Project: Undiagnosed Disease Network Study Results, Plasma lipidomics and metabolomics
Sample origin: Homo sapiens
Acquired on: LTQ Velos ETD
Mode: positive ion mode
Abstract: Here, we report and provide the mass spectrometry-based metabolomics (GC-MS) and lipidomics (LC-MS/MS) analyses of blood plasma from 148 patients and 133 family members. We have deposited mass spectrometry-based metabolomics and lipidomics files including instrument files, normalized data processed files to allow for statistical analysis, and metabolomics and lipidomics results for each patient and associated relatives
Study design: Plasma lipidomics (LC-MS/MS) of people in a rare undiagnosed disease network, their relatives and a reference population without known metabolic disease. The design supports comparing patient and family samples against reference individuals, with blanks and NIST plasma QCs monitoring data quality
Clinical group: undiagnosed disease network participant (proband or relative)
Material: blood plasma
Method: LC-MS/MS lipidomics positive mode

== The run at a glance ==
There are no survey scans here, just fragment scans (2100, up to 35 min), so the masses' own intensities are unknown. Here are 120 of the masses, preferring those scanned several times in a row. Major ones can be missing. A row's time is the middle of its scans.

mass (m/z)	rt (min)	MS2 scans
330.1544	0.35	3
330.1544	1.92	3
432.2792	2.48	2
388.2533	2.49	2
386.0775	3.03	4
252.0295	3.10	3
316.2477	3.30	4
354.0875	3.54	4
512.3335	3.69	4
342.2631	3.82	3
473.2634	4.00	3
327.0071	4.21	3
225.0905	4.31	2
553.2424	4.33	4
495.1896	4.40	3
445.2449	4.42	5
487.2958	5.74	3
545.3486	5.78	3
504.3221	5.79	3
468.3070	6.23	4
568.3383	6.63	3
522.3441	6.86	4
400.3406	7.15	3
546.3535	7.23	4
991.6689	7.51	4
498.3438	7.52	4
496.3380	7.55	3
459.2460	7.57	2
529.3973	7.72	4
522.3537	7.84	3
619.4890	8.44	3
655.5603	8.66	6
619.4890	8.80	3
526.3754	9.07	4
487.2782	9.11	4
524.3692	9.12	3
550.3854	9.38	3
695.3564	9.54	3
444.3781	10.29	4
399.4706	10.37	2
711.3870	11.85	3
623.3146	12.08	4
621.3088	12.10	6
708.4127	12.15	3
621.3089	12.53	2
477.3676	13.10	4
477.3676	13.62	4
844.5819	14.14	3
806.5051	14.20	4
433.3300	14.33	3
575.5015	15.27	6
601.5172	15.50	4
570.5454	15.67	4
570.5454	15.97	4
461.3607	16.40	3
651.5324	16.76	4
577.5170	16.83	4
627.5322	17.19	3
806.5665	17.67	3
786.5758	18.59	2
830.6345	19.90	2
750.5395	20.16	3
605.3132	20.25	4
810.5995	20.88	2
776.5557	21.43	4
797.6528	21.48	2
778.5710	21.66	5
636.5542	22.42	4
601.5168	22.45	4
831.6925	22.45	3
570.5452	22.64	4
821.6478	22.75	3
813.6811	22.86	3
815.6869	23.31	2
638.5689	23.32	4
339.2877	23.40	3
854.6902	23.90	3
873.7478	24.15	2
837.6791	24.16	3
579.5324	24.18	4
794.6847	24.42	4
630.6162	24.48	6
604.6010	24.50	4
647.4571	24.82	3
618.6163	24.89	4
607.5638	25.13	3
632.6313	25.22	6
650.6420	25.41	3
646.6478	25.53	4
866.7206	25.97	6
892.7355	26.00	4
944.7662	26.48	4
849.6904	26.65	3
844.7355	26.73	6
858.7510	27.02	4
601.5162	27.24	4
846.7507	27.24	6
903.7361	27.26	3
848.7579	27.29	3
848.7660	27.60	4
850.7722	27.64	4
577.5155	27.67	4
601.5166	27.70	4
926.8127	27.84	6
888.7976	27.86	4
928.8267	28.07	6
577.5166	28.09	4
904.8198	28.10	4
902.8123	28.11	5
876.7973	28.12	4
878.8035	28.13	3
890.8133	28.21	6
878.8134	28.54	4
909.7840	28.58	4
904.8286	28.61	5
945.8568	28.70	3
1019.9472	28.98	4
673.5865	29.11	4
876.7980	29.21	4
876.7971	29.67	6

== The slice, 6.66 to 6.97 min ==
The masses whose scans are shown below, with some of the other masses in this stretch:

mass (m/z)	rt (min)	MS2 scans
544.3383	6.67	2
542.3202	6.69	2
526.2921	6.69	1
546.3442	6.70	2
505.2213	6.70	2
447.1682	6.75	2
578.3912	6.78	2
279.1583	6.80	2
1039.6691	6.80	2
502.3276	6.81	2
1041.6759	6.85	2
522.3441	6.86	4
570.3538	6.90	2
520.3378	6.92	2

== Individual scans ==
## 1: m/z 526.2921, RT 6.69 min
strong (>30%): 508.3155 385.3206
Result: Best ion formula, uncertain: C30H36N7O2+. This scan alone may not settle the call. Some main peaks are unassigned, so the spectrum may be mixed.

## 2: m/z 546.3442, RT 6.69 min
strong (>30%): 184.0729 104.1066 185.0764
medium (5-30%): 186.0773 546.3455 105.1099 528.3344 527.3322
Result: Best ion formula, uncertain: C28H51NO7P+. The selected precursor is its M+2 isotope peak. Confidence 0.54.

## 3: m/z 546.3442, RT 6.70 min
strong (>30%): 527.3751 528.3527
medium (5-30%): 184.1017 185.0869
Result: Best ion formula, uncertain: C28H51NO7P+. The selected precursor is its M+2 isotope peak.

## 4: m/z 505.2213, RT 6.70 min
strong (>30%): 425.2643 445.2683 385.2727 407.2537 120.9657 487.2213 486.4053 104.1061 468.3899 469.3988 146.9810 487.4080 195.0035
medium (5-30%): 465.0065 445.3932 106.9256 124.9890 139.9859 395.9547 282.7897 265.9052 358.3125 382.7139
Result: Assigned product ions: 425.2643 C25H38NaO4+, 407.2537 C25H36NaO3+. Best ion formula, uncertain: C25H38NaO7S+.

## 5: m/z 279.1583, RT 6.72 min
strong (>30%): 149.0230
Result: Ion C16H23O4+, likely [M+H]+ of C16H22O4; structure open. Confidence 0.77. Class: Benzene and substituted derivatives.
Possible structures for C16H22O4 [M+H]+ (probability):
Dibutyl phthalate, CCCCOC(=O)c1ccccc1C(=O)OCCCC, p=0.27
Diisobutyl phthalate, CC(C)COC(=O)c1ccccc1C(=O)OCC(C)C, p=0.08
Octyl hydrogen phthalate, CCCCCCCCOC(=O)c1ccccc1C(=O)O, p=0.07
none of these, p=0.58

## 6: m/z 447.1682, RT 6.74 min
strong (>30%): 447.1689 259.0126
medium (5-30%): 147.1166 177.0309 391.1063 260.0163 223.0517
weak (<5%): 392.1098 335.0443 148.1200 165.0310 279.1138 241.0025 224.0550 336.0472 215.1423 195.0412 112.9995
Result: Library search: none. Formula: undetermined. Neutral losses: C4H8 to 391.1063. Fragments with one fitting formula: 147.1166 C11H15+.

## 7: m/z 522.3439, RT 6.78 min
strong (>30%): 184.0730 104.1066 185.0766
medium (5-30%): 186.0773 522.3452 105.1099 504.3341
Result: Tentatively the lipid LPC 18:2 (C26H50NO7P, [M+H]+). The selected precursor is its M+2 isotope peak. Confidence 0.64.

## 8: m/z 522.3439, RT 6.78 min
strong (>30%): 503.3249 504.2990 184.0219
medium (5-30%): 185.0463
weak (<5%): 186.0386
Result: Best ion formula, uncertain: C26H51NO7P+. The selected precursor is its M+2 isotope peak.

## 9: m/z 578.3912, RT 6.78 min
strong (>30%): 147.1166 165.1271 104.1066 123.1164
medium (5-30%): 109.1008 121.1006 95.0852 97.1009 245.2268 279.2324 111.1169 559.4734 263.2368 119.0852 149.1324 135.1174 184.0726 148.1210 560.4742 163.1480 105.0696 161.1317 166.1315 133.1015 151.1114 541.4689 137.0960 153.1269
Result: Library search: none. Formula: undetermined. Fragments with one fitting formula: 165.1271 C11H17O+, 147.1166 C11H15+, 123.1164 C9H15+, 109.1008 C8H13+, 104.1066 C5H14NO+. Possible markers: 104.1066 (choline).

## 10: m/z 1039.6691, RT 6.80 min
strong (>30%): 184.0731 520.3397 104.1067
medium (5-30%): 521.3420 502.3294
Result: Fragment formulas: 184.0731 C5H15NO4P+, 104.1067 C5H14NO+. Best ion formula, uncertain: C52H101N2O14P2+. Confidence 0.84. Class: Glycerophospholipids.

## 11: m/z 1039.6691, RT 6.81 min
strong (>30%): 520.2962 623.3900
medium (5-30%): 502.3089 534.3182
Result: Best ion formula, uncertain: C52H101N2O14P2+. This scan alone may not settle the call. Some main peaks are unassigned, so the spectrum may be mixed.

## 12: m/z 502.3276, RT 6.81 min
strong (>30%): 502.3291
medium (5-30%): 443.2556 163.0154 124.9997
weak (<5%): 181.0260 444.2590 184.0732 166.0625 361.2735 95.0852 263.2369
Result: Peaks explained: 443.2556 C23H40O6P+, 181.0260 C5H10O5P+, 163.0154 C5H8O4P+, 124.9997 C2H6O4P+. Best ion formula, uncertain: C26H49NO6P+. Confidence 0.88.

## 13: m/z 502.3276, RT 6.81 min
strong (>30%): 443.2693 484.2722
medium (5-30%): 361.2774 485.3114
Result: Best ion formula, uncertain: C26H49NO6P+. This scan alone may not settle the call.

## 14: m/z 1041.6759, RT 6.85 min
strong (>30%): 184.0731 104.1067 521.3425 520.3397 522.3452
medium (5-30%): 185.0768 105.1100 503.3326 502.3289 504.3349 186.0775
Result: Best ion formula, uncertain: C52H101N2O14P2+. The selected precursor is its M+2 isotope peak. Confidence 0.79.

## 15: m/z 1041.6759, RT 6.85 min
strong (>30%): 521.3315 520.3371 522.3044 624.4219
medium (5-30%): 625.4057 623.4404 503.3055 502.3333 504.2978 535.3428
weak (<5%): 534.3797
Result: Best ion formula, uncertain: C52H101N2O14P2+. The selected precursor is its M+2 isotope peak.

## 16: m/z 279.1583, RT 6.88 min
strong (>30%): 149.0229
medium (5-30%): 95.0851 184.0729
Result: Assigned ions: 149.0229 C8H5O3+, 95.0851 C7H11+. Tentatively Dibutyl phthalate, CCCCOC(=O)c1ccccc1C(=O)OCCCC or a related isomer (C16H22O4, [M+H]+). Confidence 0.52. Class: Benzene and substituted derivatives.

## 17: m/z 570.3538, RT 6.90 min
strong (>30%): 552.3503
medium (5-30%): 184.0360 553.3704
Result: Composition C30H53NO7P+; not identified further. This scan alone may not settle the call.

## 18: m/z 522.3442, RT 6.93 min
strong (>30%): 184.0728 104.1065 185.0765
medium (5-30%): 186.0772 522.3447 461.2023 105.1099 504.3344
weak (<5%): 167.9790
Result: Probably LPC 18:2, C26H50NO7P, as [M+H]+. The selected precursor is its M+2 isotope peak. Confidence 0.75.

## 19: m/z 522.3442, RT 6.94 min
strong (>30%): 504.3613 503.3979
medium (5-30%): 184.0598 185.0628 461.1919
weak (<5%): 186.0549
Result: Best ion formula, uncertain: C26H51NO7P+. The selected precursor is its M+2 isotope peak.

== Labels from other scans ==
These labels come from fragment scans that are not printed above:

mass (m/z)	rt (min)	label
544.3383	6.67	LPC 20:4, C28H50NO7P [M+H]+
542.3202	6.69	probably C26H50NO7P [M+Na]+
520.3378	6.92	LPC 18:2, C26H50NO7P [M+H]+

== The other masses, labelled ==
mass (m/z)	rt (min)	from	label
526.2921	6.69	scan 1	tentatively C30H36N7O2+ (the spectrum may be mixed)
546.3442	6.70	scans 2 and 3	perhaps an isotope peak of C28H51NO7P+
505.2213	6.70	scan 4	tentatively C25H38NaO7S+
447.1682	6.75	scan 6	unlabelled
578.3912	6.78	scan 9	unlabelled
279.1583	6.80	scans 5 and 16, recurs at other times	tentatively Dibutyl phthalate or an isomer, C16H22O4 [M+H]+, usually a lab contaminant (perhaps background, or a peak's tail)
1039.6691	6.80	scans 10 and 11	tentatively C52H101N2O14P2+
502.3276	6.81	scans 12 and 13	tentatively C26H49NO6P+
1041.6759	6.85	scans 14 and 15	perhaps an isotope peak of C52H101N2O14P2+
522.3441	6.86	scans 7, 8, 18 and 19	perhaps an isotope peak of C26H51NO7P+
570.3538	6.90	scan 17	probably C30H53NO7P+